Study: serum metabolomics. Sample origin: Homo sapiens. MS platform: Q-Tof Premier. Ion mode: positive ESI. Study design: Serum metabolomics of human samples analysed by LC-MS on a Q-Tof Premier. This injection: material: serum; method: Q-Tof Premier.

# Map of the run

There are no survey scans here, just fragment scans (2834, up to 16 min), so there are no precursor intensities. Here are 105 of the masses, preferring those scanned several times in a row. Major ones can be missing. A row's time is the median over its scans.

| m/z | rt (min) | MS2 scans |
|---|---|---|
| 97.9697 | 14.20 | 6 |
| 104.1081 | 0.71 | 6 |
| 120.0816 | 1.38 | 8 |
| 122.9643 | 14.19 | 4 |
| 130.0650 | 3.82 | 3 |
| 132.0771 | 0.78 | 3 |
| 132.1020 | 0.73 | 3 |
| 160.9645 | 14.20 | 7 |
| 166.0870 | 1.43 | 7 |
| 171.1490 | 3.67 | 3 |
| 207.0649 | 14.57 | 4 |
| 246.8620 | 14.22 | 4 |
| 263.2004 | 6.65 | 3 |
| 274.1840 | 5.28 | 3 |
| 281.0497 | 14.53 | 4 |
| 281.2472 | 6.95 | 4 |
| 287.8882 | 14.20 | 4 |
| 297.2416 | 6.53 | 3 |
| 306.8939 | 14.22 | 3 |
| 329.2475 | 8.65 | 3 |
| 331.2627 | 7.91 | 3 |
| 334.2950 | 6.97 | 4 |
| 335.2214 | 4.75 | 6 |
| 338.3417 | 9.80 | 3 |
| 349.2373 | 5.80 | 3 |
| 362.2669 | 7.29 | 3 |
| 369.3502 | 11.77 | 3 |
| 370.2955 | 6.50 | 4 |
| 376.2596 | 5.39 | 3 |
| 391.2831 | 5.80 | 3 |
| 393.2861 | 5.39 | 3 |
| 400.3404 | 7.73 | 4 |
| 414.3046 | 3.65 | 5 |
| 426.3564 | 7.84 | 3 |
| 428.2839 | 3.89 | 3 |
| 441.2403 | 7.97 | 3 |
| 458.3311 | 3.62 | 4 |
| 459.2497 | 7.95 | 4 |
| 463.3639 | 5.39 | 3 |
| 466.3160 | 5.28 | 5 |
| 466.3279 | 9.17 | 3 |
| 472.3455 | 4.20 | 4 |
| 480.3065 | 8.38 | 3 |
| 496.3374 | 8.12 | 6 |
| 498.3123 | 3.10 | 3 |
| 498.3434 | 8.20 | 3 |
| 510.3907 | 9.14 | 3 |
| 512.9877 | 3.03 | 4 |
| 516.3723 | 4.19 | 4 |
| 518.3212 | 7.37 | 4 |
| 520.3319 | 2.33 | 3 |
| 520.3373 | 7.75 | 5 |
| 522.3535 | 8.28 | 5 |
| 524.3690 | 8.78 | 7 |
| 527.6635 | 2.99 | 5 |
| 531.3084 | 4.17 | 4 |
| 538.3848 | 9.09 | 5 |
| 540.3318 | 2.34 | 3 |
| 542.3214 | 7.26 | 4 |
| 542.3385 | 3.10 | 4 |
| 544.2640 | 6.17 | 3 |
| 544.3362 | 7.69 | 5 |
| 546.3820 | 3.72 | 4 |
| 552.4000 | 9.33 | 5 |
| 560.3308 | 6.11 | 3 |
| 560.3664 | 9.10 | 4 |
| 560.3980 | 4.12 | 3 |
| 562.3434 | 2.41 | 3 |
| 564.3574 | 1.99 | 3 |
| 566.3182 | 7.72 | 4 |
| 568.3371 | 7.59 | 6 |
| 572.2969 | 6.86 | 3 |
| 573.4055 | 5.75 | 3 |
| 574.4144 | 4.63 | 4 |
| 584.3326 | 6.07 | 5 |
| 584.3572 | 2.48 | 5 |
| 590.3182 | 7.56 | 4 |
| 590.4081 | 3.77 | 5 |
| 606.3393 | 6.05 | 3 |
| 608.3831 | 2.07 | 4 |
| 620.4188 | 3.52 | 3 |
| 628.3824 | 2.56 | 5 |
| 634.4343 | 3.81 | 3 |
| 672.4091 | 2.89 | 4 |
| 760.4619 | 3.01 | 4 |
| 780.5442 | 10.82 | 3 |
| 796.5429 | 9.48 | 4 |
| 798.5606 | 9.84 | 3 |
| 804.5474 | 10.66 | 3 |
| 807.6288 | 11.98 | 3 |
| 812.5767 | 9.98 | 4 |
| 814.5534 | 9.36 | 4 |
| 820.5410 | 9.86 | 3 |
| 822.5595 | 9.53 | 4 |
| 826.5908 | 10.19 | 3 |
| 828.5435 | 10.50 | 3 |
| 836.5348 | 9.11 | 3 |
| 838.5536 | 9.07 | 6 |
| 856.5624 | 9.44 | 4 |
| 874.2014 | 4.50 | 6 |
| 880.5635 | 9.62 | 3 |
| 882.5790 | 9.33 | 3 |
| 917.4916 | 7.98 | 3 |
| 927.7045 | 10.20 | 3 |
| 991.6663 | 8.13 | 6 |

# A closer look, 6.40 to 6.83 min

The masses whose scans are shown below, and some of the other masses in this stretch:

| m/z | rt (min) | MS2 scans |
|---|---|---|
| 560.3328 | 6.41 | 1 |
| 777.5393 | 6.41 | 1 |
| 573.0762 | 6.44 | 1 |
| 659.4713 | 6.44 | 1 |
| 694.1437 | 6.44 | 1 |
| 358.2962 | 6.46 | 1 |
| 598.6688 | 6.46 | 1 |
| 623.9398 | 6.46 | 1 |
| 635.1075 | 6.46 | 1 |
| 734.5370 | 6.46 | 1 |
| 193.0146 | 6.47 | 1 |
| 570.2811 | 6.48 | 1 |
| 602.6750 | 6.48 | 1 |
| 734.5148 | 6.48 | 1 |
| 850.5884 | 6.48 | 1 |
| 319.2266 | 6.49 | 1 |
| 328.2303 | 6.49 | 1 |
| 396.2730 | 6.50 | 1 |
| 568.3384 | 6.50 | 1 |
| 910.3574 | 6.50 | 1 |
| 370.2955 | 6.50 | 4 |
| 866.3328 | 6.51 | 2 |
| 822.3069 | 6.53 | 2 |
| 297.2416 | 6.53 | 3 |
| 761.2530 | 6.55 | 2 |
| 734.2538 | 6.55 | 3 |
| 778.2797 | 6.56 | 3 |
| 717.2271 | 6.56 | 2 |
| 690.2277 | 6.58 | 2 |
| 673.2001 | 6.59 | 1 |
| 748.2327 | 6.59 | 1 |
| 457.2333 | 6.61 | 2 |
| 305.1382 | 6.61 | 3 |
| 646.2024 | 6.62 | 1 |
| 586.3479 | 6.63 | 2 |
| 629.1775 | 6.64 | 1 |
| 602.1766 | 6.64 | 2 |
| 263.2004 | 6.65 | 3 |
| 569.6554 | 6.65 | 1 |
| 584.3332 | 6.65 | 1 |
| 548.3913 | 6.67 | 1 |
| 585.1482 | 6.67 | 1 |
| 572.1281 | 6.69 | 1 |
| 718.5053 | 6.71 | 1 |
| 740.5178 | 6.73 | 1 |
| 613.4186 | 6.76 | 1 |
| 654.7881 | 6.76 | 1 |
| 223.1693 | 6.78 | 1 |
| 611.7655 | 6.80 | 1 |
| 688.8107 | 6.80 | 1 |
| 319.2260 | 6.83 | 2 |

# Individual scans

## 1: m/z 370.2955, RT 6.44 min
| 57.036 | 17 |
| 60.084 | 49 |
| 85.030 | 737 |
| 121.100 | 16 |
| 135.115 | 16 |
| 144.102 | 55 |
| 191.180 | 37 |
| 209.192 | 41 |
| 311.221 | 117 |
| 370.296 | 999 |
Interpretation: Likely formula C21H40NO4 ([M]+, ion C21H40NO4+). (p = 0.88). Class: Fatty Acyls.
Assigned peaks: 370.296 C21H40NO4+ precursor; 311.221 C18H31O4+ (C3H9N lost); 209.192 C14H25O+; 191.180 C14H23+; 144.102 C7H14NO2+; 85.030 C4H5O2+

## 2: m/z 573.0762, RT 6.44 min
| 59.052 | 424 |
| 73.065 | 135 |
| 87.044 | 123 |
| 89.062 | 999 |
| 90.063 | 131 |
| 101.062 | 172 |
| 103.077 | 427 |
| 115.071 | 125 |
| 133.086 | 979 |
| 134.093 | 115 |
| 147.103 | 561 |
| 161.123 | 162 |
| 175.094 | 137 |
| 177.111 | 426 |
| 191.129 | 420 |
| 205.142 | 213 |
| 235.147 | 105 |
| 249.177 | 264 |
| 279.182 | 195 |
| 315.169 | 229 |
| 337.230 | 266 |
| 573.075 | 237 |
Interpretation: Low-mass fragments fit 103.077 C5H11O2+, 87.044 C4H7O2+. No confident formula. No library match.

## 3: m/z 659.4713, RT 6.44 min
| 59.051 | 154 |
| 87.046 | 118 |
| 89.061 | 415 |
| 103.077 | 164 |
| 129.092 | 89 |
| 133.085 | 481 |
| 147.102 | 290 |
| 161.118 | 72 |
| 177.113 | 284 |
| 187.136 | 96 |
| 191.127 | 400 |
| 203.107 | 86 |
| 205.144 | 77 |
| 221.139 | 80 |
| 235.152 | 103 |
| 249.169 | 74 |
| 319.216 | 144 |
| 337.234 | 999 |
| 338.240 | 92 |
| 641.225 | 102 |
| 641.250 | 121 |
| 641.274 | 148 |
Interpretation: Low-mass fragments fit 103.077 C5H11O2+, 89.061 C4H9O2+. Possible markers: 89.061 (polyethylene glycol unit). No confident formula. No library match.

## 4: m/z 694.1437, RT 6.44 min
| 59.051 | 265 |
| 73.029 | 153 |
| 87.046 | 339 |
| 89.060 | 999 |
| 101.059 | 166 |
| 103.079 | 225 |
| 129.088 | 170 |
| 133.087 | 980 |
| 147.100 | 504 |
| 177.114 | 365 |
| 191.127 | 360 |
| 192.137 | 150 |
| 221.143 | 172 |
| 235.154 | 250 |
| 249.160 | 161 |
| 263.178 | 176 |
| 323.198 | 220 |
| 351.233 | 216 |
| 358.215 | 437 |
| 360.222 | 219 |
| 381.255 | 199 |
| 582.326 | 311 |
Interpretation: Low-mass fragments fit 89.060 C4H9O2+, 73.029 C3H5O2+. Possible markers: 89.060 (polyethylene glycol unit). No confident formula. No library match.

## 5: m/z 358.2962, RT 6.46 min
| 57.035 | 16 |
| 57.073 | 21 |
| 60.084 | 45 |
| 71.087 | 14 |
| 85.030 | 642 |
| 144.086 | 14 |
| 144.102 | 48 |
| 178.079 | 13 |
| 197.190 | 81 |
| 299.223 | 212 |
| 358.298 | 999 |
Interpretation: acylcarnitine; CAR 13:0; C20H39NO4; [M+H]+. Branching and the place of the chain on the backbone are not determined.
Assigned peaks: 358.298 C20H40NO4+ precursor; 299.223 C17H31O4+ (C3H9N lost); 197.190 C13H25O+; 144.102 C7H14NO2+; 85.030 C4H5O2+

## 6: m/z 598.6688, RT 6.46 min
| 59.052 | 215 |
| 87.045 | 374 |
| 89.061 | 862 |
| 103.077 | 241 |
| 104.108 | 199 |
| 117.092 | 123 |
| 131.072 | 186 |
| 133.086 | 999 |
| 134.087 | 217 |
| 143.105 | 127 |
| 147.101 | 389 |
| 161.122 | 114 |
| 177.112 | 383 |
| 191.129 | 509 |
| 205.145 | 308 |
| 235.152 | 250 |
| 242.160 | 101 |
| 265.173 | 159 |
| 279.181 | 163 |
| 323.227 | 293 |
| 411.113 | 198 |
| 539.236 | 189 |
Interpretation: Low-mass fragments fit 104.108 C5H14NO+, 103.077 C5H11O2+, 89.061 C4H9O2+, 87.045 C4H7O2+. Possible markers: 104.108 (choline), 89.061 (polyethylene glycol unit). No confident formula. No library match.

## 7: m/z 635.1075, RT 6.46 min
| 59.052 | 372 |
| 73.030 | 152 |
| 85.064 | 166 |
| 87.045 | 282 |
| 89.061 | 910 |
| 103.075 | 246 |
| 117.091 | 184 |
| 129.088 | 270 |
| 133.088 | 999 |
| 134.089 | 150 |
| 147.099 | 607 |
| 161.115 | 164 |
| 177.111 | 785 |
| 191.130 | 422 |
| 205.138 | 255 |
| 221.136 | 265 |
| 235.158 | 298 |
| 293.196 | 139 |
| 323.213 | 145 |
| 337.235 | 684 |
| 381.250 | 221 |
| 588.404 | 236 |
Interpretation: Low-mass fragments fit 89.061 C4H9O2+, 87.045 C4H7O2+, 73.030 C3H5O2+. Possible markers: 89.061 (polyethylene glycol unit). No confident formula. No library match.

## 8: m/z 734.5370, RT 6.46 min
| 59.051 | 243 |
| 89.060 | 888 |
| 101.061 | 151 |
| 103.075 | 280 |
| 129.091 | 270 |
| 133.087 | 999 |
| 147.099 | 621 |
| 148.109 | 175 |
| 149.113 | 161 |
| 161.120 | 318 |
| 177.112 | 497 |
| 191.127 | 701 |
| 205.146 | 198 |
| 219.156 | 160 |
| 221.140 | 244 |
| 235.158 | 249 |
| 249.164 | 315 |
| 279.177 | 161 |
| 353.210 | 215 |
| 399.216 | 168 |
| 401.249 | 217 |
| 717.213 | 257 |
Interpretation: Low-mass fragments fit 89.060 C4H9O2+. Possible markers: 89.060 (polyethylene glycol unit). No confident formula. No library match.

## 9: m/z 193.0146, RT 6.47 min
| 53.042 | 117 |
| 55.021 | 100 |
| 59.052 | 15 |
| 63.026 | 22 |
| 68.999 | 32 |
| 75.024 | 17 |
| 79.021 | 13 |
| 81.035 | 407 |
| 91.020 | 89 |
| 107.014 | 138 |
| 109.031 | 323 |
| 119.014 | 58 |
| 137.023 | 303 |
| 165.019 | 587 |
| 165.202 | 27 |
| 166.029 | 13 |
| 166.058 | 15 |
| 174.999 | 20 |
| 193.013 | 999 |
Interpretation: Precursor loses C3H2O3 to 107.014. No confident formula. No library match.

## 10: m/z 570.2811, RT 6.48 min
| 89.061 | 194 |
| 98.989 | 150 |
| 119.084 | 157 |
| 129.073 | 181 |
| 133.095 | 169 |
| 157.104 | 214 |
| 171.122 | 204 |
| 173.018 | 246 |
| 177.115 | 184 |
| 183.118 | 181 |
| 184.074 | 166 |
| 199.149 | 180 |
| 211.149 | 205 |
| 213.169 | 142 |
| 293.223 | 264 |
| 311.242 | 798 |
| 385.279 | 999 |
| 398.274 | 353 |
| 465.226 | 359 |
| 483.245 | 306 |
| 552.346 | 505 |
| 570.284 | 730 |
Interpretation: Best ion formula, uncertain: C28H45NO9P+.

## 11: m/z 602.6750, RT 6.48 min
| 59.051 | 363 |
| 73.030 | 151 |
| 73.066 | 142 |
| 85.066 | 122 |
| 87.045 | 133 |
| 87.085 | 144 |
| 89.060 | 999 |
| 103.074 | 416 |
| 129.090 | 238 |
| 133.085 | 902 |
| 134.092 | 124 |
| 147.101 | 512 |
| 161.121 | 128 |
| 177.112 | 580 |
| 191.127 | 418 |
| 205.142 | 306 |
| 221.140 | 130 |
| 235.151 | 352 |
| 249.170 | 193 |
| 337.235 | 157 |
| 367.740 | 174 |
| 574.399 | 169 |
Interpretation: Low-mass fragments fit 89.060 C4H9O2+, 87.045 C4H7O2+, 73.066 C4H9O+. Possible markers: 89.060 (polyethylene glycol unit). No confident formula. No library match.

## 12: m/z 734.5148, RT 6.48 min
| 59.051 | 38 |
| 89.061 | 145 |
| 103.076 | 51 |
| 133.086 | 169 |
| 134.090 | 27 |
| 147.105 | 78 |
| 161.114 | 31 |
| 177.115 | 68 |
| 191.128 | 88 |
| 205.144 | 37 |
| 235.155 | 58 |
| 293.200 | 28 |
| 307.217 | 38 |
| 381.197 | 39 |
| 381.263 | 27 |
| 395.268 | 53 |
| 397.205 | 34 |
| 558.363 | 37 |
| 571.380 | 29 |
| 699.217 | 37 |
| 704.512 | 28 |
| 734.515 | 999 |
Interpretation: Precursor loses CH2O to 704.512. Low-mass fragments fit 89.061 C4H9O2+. Possible markers: 89.061 (polyethylene glycol unit). No confident formula. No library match.

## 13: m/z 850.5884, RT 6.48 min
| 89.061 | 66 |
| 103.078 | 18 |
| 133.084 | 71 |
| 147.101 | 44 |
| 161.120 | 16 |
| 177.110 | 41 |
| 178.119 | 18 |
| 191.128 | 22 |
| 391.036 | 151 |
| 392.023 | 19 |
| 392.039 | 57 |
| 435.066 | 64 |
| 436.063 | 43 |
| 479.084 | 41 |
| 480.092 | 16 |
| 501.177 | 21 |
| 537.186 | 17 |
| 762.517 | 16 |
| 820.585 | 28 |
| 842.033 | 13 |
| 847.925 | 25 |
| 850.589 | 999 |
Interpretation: Precursor loses CH2O to 820.585. Low-mass fragments fit 89.061 C4H9O2+. Possible markers: 89.061 (polyethylene glycol unit). No confident formula. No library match.

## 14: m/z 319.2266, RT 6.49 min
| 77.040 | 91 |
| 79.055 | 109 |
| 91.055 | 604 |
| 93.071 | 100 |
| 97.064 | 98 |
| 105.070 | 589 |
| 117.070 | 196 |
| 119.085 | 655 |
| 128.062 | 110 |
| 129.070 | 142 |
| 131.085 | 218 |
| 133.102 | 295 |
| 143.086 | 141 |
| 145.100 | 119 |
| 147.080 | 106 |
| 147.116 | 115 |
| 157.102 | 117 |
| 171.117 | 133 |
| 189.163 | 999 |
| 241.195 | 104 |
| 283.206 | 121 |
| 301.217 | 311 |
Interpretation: Ion formula C20H31O3+; adduct and structure open. (p = 0.99).
Assigned peaks: 301.217 C20H29O2+ (H2O lost); 283.206 C20H27O+ (2 H2O lost); 241.195 C18H25+ (C2H6O3 lost); 189.163 C14H21+; 171.117 C13H15+; 157.102 C12H13+; 143.086 C11H11+; 133.102 C10H13+; 131.085 C10H11+; 129.070 C10H9+; 119.085 C9H11+; 117.070 C9H9+; 105.070 C8H9+; 97.064 C6H9O+; 93.071 C7H9+; 91.055 C7H7+; 79.055 C6H7+; 77.040 C6H5+

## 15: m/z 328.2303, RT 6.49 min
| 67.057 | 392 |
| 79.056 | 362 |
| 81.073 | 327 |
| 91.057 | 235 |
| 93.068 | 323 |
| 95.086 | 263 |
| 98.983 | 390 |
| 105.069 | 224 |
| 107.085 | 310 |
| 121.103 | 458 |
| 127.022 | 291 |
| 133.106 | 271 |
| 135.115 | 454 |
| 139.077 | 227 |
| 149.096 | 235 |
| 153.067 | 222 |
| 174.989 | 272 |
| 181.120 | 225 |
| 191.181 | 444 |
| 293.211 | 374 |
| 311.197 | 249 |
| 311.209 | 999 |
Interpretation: Low-mass fragments fit 121.103 C9H13+, 95.086 C7H11+, 79.056 C6H7+. No confident formula. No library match.

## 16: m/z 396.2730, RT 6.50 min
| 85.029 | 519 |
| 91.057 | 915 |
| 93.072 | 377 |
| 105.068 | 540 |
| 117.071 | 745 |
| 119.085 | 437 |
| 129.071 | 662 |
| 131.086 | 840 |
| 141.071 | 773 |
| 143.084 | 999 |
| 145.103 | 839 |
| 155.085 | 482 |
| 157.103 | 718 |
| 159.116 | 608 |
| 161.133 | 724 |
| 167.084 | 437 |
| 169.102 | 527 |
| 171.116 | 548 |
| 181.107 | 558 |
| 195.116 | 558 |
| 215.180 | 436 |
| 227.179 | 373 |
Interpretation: Best ion formula, uncertain: C22H38NO5+. (p = 0.71).
Chance of each structure for C22H34O5 [M+NH4]+: 0.11 Pleuromutilin, C=CC1(C)CC(OC(=O)CO)C2(C)C(C)CCC3(CCC(=O)C32)C(C)C1O; 0.89 other
Assigned peaks: 215.180 C16H23+; 195.116 C15H15+; 181.107 C7H17O5+; 169.102 C13H13+; 161.133 C12H17+; 157.103 C12H13+; 155.085 C12H11+; 145.103 C11H13+; 141.071 C11H9+; 131.086 C10H11+; 129.071 C10H9+; 119.085 C9H11+; 117.071 C9H9+; 85.029 C4H5O2+

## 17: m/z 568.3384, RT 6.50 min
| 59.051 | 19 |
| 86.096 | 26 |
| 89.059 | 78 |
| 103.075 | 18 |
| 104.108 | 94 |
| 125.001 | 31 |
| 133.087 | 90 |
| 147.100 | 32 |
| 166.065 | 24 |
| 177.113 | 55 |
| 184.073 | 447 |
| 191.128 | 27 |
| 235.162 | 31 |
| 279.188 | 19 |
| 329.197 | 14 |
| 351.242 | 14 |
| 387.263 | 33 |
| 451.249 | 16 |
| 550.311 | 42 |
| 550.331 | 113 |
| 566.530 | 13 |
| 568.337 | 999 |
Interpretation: lysophosphatidylcholine; LPC 22:6; C30H50NO7P; [M+H]+. Double-bond position and branching are not determined.
Assigned peaks: 568.337 C30H51NO7P+ precursor; 550.331 C30H49NO6P+ (H2O lost); 191.128 C9H19O4+; 125.001 C2H6O4P+; 104.108 C5H14NO+; 103.075 C5H11O2+; 86.096 C5H12N+; 59.051 C3H7O+

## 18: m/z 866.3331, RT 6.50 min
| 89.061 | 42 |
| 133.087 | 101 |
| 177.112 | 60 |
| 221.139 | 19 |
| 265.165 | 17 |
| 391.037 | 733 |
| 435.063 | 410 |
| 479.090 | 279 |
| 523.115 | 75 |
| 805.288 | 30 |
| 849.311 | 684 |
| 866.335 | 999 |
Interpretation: Precursor loses NH3 to 849.311. Low-mass fragments fit 89.061 C4H9O2+. No confident formula. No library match.

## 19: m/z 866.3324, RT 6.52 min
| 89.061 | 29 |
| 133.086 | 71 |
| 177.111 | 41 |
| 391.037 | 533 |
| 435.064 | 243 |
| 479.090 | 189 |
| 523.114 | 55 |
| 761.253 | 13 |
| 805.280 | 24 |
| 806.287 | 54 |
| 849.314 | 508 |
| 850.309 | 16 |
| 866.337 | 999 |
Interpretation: Precursor loses NH3 to 849.314. Low-mass fragments fit 89.061 C4H9O2+. No confident formula. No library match.

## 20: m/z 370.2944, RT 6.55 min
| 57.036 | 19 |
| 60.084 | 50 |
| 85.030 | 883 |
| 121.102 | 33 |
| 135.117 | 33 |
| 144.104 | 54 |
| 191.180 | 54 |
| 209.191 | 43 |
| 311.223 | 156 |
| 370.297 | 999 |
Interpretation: Level 3: CAR 14:1 | C21H39NO4 | [M+H]+.
Assigned peaks: 370.297 C21H40NO4+ precursor; 311.223 C18H31O4+ (C3H9N lost); 209.191 C14H25O+; 191.180 C14H23+; 144.104 C7H14NO2+

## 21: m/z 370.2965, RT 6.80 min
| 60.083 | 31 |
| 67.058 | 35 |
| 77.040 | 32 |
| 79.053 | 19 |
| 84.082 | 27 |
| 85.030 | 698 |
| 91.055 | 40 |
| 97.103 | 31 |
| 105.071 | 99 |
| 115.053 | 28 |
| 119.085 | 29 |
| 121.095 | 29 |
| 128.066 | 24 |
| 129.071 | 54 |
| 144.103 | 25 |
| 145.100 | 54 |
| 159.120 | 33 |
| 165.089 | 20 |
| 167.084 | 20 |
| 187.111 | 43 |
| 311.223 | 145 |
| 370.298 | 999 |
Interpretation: Best ion formula, uncertain: C21H40NO4+. (p = 0.89).
Assigned peaks: 370.298 C21H40NO4+ precursor; 311.223 C18H31O4+ (C3H9N lost); 129.071 C10H9+; 105.071 C8H9+; 97.103 C7H13+; 91.055 C7H7+; 85.030 C4H5O2+; 77.040 C6H5+

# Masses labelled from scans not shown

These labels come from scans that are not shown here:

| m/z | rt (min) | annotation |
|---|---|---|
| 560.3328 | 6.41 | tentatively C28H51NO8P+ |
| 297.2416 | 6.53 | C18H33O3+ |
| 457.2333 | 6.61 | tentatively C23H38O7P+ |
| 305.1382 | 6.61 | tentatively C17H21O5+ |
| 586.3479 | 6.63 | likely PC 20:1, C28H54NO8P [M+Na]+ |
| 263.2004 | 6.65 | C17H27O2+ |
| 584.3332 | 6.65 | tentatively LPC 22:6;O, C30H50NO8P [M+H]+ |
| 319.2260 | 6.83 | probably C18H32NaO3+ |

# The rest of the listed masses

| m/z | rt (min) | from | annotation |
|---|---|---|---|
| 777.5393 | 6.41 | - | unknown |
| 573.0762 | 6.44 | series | likely a PEG-type polymer or detergent, in a series 44.026 Da apart in neutral mass |
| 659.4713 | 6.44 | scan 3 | unknown |
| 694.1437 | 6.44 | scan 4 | unknown |
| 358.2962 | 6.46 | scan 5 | CAR 13:0, C20H39NO4 [M+H]+ |
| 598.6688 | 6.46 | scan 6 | unknown |
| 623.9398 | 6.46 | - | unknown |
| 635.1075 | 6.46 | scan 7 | unknown |
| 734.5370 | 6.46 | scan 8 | unknown |
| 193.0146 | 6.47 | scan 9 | unknown |
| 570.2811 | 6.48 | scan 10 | tentatively C28H45NO9P+ |
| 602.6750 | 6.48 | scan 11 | unknown |
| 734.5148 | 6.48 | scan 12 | unknown |
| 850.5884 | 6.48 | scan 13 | unknown |
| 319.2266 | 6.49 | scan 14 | C20H31O3+ |
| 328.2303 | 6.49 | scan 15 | unknown |
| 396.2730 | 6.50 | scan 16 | tentatively C22H38NO5+ |
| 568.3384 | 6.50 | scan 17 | LPC 22:6, C30H50NO7P [M+H]+ |
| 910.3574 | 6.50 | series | likely a PEG-type polymer or detergent, in a series 44.026 Da apart in neutral mass |
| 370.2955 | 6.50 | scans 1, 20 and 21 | CAR 14:1, C21H39NO4 [M+H]+ |
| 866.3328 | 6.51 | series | likely a PEG-type polymer or detergent, in a series 44.026 Da apart in neutral mass |
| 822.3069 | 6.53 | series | likely a PEG-type polymer or detergent, in a series 44.026 Da apart in neutral mass |
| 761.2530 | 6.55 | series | likely a PEG-type polymer or detergent, in a series 44.026 Da apart in neutral mass |
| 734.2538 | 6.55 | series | likely a PEG-type polymer or detergent, in a series 44.026 Da apart in neutral mass |
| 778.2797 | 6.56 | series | likely a PEG-type polymer or detergent, in a series 44.026 Da apart in neutral mass |
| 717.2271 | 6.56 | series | likely a PEG-type polymer or detergent, in a series 44.026 Da apart in neutral mass |
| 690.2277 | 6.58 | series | likely a PEG-type polymer or detergent, in a series 44.026 Da apart in neutral mass |
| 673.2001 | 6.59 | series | likely a PEG-type polymer or detergent, in a series 44.026 Da apart in neutral mass |
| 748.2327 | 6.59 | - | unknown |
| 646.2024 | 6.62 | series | likely a PEG-type polymer or detergent, in a series 44.026 Da apart in neutral mass |
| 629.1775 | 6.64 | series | likely a PEG-type polymer or detergent, in a series 44.026 Da apart in neutral mass |
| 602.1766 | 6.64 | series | likely a PEG-type polymer or detergent, in a series 44.026 Da apart in neutral mass |
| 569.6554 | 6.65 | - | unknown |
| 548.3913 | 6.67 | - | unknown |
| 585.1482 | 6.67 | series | likely a PEG-type polymer or detergent, in a series 44.026 Da apart in neutral mass |
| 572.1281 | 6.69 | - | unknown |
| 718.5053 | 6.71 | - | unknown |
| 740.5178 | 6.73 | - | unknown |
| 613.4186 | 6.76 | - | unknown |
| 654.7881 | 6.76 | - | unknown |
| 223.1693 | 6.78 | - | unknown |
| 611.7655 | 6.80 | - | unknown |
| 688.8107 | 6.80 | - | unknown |